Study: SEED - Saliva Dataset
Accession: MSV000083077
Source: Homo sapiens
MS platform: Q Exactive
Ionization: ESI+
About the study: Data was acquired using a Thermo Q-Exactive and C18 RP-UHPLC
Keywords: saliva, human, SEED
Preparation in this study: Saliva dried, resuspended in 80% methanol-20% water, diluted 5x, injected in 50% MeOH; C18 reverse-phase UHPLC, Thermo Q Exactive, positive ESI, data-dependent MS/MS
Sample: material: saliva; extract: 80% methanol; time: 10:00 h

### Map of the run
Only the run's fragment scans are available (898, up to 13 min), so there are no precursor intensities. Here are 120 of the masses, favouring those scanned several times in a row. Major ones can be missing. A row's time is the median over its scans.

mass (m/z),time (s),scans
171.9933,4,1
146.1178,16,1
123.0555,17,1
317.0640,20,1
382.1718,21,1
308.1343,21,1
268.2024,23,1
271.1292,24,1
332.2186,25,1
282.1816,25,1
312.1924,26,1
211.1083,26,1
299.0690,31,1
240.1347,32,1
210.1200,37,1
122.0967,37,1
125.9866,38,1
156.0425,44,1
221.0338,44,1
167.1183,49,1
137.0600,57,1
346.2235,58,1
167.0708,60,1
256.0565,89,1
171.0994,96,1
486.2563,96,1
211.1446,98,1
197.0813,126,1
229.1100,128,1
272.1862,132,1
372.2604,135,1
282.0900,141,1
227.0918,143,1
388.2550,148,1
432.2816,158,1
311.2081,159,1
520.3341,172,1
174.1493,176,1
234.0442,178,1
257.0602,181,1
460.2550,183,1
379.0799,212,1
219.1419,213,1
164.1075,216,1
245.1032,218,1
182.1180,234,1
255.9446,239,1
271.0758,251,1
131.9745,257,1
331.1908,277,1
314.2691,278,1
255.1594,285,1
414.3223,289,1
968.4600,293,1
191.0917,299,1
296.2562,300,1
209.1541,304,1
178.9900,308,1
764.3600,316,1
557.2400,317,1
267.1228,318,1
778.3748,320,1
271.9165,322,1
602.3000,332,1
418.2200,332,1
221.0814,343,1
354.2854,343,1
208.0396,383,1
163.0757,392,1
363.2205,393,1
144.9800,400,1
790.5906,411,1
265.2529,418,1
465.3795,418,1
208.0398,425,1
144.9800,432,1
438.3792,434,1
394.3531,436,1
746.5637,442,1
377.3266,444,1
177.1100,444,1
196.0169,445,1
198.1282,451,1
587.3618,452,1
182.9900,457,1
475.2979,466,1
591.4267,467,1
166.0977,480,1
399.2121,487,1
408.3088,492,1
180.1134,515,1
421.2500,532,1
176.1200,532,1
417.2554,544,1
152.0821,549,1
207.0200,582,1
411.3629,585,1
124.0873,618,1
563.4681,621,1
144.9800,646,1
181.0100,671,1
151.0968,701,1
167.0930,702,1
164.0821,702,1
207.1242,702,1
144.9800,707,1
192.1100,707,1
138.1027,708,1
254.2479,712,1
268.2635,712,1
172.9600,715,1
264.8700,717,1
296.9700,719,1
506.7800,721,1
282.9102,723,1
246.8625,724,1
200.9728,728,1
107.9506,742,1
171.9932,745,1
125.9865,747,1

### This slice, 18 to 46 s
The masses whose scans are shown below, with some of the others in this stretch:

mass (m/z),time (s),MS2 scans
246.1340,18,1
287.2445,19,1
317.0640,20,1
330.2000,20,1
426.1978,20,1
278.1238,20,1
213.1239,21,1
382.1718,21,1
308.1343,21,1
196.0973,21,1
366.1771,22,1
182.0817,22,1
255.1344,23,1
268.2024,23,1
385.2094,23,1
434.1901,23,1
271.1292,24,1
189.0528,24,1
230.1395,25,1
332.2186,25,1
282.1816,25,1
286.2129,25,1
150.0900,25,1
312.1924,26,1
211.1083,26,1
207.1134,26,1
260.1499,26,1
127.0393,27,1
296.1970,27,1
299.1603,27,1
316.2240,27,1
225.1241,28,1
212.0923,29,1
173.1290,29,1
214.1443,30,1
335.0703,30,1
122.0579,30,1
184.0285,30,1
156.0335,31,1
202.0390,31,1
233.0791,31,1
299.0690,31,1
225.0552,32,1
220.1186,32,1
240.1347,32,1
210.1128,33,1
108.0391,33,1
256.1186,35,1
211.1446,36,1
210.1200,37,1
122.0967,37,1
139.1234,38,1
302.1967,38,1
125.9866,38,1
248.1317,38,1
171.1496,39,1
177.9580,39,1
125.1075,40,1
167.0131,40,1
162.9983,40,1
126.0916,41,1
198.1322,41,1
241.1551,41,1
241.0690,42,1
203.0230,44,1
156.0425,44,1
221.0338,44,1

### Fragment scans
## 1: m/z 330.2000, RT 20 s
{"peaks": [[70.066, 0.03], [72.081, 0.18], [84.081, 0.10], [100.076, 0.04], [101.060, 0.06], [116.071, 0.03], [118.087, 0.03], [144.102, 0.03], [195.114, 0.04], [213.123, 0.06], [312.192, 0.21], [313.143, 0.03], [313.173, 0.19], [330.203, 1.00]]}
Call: Neutral losses: NH3 to 313.173. Small ions: 144.102 C7H14NO2+, 118.087 C5H12NO2+, 116.071 C5H10NO2+, 101.060 C5H9O2+, 100.076 C5H10NO+, 84.081 C5H10N+, 72.081 C4H10N+, 70.066 C4H8N+. Often a marker: 84.081 (lysine or pipecolate immonium), 70.066 (proline immonium); isomers are possible.

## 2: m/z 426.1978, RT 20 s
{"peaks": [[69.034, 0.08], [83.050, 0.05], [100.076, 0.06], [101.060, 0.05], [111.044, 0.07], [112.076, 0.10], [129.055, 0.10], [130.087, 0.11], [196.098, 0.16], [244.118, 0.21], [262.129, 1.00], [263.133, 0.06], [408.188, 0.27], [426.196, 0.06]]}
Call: The ion is C17H32NO11+.
Peak formulas, by exact mass:
69.034: C4H5O+
83.050: C5H7O+
100.076: C5H10NO+
101.060: C5H9O2+
111.044: C6H7O2+
112.076: C6H10NO+
129.055: C6H9O3+
130.087: C6H12NO2+
196.098: C10H14NO3+
244.118: C11H18NO5+
262.129: C11H20NO6+
408.188: C17H30NO10+ (loss of H2O)
426.196: precursor

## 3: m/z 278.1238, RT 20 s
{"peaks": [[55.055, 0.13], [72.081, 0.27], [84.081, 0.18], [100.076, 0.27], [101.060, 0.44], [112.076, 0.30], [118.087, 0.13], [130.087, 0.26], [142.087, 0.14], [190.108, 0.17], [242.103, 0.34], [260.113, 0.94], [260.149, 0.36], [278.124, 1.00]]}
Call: Likely formula C11H19NO7 ([M+H]+, ion C11H20NO7+).
Peak formulas, by exact mass:
55.055: C4H7+
72.081: C4H10N+
84.081: C5H10N+
100.076: C5H10NO+
101.060: C5H9O2+
112.076: C6H10NO+
118.087: C5H12NO2+
130.087: C6H12NO2+
142.087: C7H12NO2+
190.108: C8H16NO4+ (loss of C3H4O3)
242.103: C11H16NO5+ (loss of 2 H2O)
260.113: C11H18NO6+ (loss of H2O)
278.124: precursor

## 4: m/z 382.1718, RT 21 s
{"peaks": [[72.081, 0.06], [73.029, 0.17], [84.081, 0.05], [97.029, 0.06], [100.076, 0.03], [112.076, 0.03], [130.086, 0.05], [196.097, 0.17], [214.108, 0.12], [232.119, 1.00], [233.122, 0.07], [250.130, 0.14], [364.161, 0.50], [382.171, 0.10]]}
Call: The ion is C15H28NO10+.
Peak formulas, by exact mass:
72.081: C4H10N+
73.029: C3H5O2+
84.081: C5H10N+
97.029: C5H5O2+
130.086: C6H12NO2+
196.097: C10H14NO3+
214.108: C10H16NO4+
232.119: C10H18NO5+
250.130: C10H20NO6+
364.161: C15H26NO9+ (loss of H2O)
382.171: precursor

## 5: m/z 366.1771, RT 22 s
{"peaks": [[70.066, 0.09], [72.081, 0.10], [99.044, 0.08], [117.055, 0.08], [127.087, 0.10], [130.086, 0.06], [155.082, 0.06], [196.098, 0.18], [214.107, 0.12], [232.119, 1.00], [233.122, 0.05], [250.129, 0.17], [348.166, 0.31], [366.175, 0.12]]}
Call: Tentative composition C15H28NO9+.
Peak formulas, by exact mass:
70.066: C4H8N+
72.081: C4H10N+
99.044: C5H7O2+
117.055: C5H9O3+
130.086: C6H12NO2+
196.098: C10H14NO3+
214.107: C10H16NO4+
232.119: C10H18NO5+
250.129: C10H20NO6+
348.166: C15H26NO8+ (loss of H2O)
366.175: precursor

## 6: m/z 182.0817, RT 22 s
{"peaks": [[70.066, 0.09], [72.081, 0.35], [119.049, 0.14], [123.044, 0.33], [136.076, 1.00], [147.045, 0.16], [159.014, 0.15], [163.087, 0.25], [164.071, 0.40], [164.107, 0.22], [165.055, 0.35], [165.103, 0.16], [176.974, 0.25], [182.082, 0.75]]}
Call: Likely formula C9H11NO3 ([M+H]+, ion C9H12NO3+).
Structure candidates, most likely first:
Tyrosine, NC(Cc1ccc(O)cc1)C(=O)O as [M+H]+, p=0.35
p-coumaric acid, O=C(O)C=Cc1ccc(O)cc1 as [M+NH4]+, p=0.07
o-Tyrosine, NC(Cc1ccccc1O)C(=O)O as [M+H]+, p=0.05
something else, p=0.53
Peak formulas, by exact mass:
70.066: C4H8N+
119.049: C8H7O+ (loss of CH5NO2)
123.044: C7H7O2+ (loss of C2H5NO)
136.076: C8H10NO+ (loss of CH2O2)
147.045: C9H7O2+ (loss of H2O + NH3)
164.071: C9H10NO2+ (loss of H2O)
165.055: C9H9O3+ (loss of NH3)
182.082: precursor

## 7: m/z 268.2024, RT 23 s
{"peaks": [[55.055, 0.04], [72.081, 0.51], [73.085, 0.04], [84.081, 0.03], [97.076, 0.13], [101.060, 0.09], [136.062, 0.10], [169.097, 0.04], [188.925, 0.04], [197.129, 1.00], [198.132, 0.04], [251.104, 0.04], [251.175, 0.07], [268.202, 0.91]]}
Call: Tentative composition C14H26N3O2+.
Peak formulas, by exact mass:
72.081: C4H10N+
97.076: C5H9N2+
101.060: C5H9O2+
197.129: C10H17N2O2+ (loss of C4H9N)
251.175: C14H23N2O2+ (loss of NH3)
268.202: precursor

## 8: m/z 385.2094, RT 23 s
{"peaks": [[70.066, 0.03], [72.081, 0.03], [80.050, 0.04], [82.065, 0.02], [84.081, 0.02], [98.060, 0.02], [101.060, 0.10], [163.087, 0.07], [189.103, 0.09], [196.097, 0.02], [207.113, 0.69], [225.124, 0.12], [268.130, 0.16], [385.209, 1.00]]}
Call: Formula candidates: C17H29N4O6+, score 0.50. If right, neutral C17H28N4O6, [M+H]+. If C17H29N4O6+: assigned ions: 268.130 C12H18N3O4+, 225.124 C11H17N2O3+, 207.113 C11H15N2O2+, 189.103 C11H13N2O+, 163.087 C9H11N2O+, 101.060 C5H9O2+, 80.050 C5H6N+, 72.081 C4H10N+, 70.066 C4H8N+.

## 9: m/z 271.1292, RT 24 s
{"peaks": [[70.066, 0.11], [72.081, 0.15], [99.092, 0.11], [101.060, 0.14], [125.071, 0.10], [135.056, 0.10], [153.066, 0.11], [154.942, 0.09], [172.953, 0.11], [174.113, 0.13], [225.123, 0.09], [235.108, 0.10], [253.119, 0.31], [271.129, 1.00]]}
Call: The ion is C12H19N2O5+.
Peak formulas, by exact mass:
70.066: C4H8N+
72.081: C4H10N+
99.092: C5H11N2+
101.060: C5H9O2+
125.071: C6H9N2O+
135.056: C7H7N2O+
153.066: C7H9N2O2+
174.113: C8H16NO3+ (loss of C4H3NO2)
235.108: C12H15N2O3+ (loss of 2 H2O)
253.119: C12H17N2O4+ (loss of H2O)
271.129: precursor

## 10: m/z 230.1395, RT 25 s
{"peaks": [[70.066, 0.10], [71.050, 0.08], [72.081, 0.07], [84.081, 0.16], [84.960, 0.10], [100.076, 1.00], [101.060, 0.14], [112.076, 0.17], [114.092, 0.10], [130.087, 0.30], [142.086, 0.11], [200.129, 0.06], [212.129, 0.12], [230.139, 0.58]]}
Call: The ion is C11H20NO4+.
Peak formulas, by exact mass:
70.066: C4H8N+
71.050: C4H7O+
72.081: C4H10N+
84.081: C5H10N+
100.076: C5H10NO+
101.060: C5H9O2+
112.076: C6H10NO+
114.092: C6H12NO+
130.087: C6H12NO2+
142.086: C7H12NO2+ (loss of C4H8O2)
200.129: C10H18NO3+ (loss of CH2O)
212.129: C11H18NO3+ (loss of H2O)
230.139: precursor

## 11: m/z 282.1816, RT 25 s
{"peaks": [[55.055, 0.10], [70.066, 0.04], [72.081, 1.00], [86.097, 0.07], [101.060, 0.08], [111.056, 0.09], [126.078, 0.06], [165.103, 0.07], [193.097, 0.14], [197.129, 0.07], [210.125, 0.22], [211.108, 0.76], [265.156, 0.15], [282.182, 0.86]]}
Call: The ion is C14H24N3O3+.
Peak formulas, by exact mass:
55.055: C4H7+
72.081: C4H10N+
86.097: C5H12N+
101.060: C5H9O2+
111.056: C5H7N2O+
165.103: C9H13N2O+
193.097: C10H13N2O2+ (loss of C4H11NO)
197.129: C10H17N2O2+ (loss of C4H7NO)
210.125: C10H16N3O2+ (loss of C4H8O)
211.108: C10H15N2O3+ (loss of C4H9N)
265.156: C14H21N2O3+ (loss of NH3)
282.182: precursor

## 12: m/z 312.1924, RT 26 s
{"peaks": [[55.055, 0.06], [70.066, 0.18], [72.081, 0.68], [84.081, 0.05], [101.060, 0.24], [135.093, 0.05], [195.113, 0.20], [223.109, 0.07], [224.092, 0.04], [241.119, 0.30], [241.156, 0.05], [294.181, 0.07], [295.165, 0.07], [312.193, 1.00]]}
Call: The ion is C15H26N3O4+.
Peak formulas, by exact mass:
55.055: C4H7+
70.066: C4H8N+
72.081: C4H10N+
84.081: C5H10N+
101.060: C5H9O2+
135.093: C8H11N2+
195.113: C10H15N2O2+
223.109: C11H15N2O3+ (loss of C4H11NO)
224.092: C11H14NO4+ (loss of C4H12N2)
241.119: C11H17N2O4+ (loss of C4H9N)
241.156: C12H21N2O3+ (loss of C3H5NO)
294.181: C15H24N3O3+ (loss of H2O)
312.193: precursor

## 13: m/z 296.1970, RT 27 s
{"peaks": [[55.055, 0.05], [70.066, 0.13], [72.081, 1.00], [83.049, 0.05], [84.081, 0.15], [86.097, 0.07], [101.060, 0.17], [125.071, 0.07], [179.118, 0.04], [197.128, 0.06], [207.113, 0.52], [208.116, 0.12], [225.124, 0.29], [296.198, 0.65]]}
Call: Tentative composition C15H26N3O3+.
Peak formulas, by exact mass:
55.055: C4H7+
70.066: C4H8N+
72.081: C4H10N+
83.049: C5H7O+
84.081: C5H10N+
86.097: C5H12N+
101.060: C5H9O2+
125.071: C6H9N2O+
179.118: C10H15N2O+
197.128: C10H17N2O2+ (loss of C5H9NO)
207.113: C11H15N2O2+ (loss of C4H11NO)
225.124: C11H17N2O3+ (loss of C4H9N)
296.198: precursor

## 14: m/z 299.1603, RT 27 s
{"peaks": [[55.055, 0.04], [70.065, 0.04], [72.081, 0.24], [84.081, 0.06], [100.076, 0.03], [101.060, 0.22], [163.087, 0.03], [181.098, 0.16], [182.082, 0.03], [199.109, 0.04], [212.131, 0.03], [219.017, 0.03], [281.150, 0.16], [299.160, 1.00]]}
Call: The ion is C14H23N2O5+. This scan alone may not settle the call.
Peak formulas, by exact mass:
55.055: C4H7+
70.065: C4H8N+
72.081: C4H10N+
84.081: C5H10N+
100.076: C5H10NO+
101.060: C5H9O2+
163.087: C9H11N2O+
181.098: C9H13N2O2+
182.082: C9H12NO3+
199.109: C9H15N2O3+
281.150: C14H21N2O4+ (loss of H2O)
299.160: precursor

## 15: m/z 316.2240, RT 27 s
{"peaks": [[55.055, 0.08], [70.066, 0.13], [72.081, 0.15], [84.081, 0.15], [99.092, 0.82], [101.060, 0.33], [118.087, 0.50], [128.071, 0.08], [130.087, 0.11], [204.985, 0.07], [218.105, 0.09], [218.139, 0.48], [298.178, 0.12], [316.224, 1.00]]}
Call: Tentative composition C15H30N3O4+. This scan alone may not settle the call.
Peak formulas, by exact mass:
55.055: C4H7+
70.066: C4H8N+
72.081: C4H10N+
84.081: C5H10N+
99.092: C5H11N2+
101.060: C5H9O2+
118.087: C5H12NO2+
128.071: C6H10NO2+
130.087: C6H12NO2+
218.139: C10H20NO4+ (loss of C5H10N2)
316.224: precursor

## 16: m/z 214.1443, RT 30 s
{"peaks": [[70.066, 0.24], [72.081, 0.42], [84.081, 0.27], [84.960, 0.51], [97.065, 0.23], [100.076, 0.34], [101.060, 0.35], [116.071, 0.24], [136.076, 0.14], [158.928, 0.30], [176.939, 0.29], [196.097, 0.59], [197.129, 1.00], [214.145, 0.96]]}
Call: Likely formula C11H19NO3 ([M+H]+, ion C11H20NO3+).

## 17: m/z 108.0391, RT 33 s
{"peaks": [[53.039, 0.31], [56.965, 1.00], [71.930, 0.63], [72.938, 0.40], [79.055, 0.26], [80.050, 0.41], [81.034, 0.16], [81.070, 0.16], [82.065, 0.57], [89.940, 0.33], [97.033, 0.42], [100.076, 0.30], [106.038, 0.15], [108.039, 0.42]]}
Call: Unassigned.

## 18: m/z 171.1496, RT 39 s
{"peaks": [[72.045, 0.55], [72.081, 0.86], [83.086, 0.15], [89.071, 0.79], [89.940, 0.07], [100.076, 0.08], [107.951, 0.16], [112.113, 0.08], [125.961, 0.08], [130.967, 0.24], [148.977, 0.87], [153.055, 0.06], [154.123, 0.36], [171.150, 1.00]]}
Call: Tentative composition C9H19N2O+.
Peak formulas, by exact mass:
72.045: C3H6NO+ (loss of C6H13N)
72.081: C4H10N+ (loss of C5H9NO)
83.086: C6H11+ (loss of C3H8N2O)
89.071: C3H9N2O+ (loss of C6H10)
100.076: C5H10NO+ (loss of C4H9N)
112.113: C7H14N+ (loss of C2H5NO)
154.123: C9H16NO+ (loss of NH3)
171.150: precursor

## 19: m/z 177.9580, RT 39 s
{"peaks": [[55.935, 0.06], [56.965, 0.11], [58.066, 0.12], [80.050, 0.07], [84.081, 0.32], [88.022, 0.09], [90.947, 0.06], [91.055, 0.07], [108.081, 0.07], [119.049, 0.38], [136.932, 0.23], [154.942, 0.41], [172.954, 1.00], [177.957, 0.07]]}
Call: Reads as inorganic or metal-containing ion.

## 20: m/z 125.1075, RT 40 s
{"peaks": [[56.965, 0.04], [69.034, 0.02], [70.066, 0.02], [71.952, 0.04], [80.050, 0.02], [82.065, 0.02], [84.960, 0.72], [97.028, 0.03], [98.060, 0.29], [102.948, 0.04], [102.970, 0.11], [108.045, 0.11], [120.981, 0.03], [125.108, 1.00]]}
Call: The ion is C7H13N2+. This scan alone may not settle the call. Some main peaks are unassigned, so the spectrum may be mixed.

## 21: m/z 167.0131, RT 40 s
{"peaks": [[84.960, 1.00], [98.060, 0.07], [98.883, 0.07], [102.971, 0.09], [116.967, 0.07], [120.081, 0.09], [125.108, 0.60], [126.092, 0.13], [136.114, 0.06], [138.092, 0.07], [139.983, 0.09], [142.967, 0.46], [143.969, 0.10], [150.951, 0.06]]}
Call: Reads as inorganic or metal-containing ion.

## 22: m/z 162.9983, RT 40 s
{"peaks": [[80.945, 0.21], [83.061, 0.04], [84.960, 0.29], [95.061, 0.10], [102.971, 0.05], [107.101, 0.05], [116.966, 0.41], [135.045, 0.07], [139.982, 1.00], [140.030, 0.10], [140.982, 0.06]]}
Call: Reads as inorganic or metal-containing ion.

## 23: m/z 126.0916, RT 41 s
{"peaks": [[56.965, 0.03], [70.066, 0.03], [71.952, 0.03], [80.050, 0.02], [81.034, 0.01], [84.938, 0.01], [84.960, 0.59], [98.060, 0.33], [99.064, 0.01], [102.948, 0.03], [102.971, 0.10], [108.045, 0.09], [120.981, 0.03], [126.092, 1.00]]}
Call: Tentative composition C7H12NO+.

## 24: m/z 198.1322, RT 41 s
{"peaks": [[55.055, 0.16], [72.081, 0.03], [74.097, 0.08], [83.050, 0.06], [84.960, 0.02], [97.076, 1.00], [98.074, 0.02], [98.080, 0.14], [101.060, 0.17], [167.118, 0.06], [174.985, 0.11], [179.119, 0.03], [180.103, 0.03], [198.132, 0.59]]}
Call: The ion is C10H17N2O2+. The selected precursor is its M+1 isotope peak.

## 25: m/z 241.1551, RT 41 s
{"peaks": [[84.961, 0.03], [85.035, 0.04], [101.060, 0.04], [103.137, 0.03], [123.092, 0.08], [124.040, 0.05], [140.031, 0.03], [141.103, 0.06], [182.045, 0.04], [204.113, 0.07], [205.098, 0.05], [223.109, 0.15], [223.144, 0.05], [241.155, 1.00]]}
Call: Likely formula C12H20N2O3 ([M+H]+, ion C12H21N2O3+).

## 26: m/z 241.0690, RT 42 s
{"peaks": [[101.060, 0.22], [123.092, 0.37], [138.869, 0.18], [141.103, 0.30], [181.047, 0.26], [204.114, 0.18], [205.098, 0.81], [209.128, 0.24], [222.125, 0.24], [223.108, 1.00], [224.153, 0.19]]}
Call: Tentative composition C9H14NaO6+. This scan alone may not settle the call.

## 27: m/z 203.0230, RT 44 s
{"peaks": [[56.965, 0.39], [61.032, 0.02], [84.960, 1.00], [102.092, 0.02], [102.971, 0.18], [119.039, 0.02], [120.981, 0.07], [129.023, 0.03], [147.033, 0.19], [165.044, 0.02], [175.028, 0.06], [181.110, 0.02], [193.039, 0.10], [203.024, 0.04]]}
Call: Probably not a sample metabolite as such: calcium adduct ion, CaC6H11O5+.

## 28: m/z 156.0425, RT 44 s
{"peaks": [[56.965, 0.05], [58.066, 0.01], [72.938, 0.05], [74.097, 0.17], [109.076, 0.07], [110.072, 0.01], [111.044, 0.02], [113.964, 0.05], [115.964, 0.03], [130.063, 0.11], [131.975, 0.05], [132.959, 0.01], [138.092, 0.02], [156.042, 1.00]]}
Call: Tentative composition C8H7NNaO+. Another ion of the same compound would help confirm this.

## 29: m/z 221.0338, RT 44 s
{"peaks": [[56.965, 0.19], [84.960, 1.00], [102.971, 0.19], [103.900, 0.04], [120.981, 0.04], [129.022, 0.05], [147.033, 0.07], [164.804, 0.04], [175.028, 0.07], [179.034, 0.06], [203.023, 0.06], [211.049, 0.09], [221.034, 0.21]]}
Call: Probably not a sample metabolite as such: calcium adduct ion, CaC6H13O6+.

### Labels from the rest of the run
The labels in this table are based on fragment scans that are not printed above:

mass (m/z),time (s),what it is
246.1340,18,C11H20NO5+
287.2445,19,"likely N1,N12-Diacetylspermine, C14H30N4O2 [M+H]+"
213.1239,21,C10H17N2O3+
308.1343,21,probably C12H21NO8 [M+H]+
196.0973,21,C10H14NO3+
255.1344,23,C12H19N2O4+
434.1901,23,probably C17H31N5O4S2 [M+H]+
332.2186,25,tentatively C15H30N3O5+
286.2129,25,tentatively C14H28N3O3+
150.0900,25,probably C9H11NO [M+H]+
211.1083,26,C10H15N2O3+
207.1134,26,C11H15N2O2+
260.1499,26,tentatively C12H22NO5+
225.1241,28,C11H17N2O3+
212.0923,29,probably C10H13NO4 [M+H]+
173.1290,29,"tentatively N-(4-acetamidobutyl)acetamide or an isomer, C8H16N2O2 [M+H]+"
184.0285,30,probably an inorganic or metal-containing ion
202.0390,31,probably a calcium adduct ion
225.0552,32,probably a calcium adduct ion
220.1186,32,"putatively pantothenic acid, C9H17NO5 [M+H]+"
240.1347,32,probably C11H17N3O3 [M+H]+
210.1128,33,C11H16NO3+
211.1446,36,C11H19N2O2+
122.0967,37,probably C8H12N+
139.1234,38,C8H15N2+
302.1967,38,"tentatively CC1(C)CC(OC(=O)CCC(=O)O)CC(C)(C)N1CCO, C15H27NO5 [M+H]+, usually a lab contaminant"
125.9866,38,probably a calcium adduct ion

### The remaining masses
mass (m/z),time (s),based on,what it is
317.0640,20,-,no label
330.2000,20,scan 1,no label
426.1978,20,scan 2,C17H32NO11+
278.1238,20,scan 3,probably C11H19NO7 [M+H]+
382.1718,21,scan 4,C15H28NO10+
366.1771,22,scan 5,tentatively C15H28NO9+
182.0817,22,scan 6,probably C9H11NO3 [M+H]+
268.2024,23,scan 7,tentatively C14H26N3O2+
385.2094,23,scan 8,no label
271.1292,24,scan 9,C12H19N2O5+
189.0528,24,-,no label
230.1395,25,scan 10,C11H20NO4+
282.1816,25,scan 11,C14H24N3O3+
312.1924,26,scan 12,C15H26N3O4+
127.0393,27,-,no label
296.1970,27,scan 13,tentatively C15H26N3O3+
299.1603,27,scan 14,probably C14H23N2O5+
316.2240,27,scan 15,tentatively C15H30N3O4+
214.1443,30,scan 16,probably C11H19NO3 [M+H]+
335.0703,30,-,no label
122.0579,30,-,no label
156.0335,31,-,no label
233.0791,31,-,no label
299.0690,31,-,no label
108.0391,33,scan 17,no label
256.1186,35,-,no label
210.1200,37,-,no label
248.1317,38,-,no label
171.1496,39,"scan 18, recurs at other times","tentatively C9H19N2O+ (perhaps background, or a peak's tail)"
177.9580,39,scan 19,probably an inorganic or metal-containing ion
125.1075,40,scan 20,probably C7H13N2+ (the spectrum may be mixed)
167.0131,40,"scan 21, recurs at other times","probably an inorganic or metal-containing ion (perhaps background, or a peak's tail)"
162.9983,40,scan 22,probably an inorganic or metal-containing ion
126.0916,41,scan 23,tentatively C7H12NO+
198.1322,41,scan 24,perhaps an isotope peak of C10H17N2O2+
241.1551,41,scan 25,probably C12H20N2O3 [M+H]+
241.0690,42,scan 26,tentatively C9H14NaO6+
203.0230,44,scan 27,probably a calcium adduct ion
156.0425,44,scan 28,tentatively C8H7NNaO+
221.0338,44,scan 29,probably a calcium adduct ion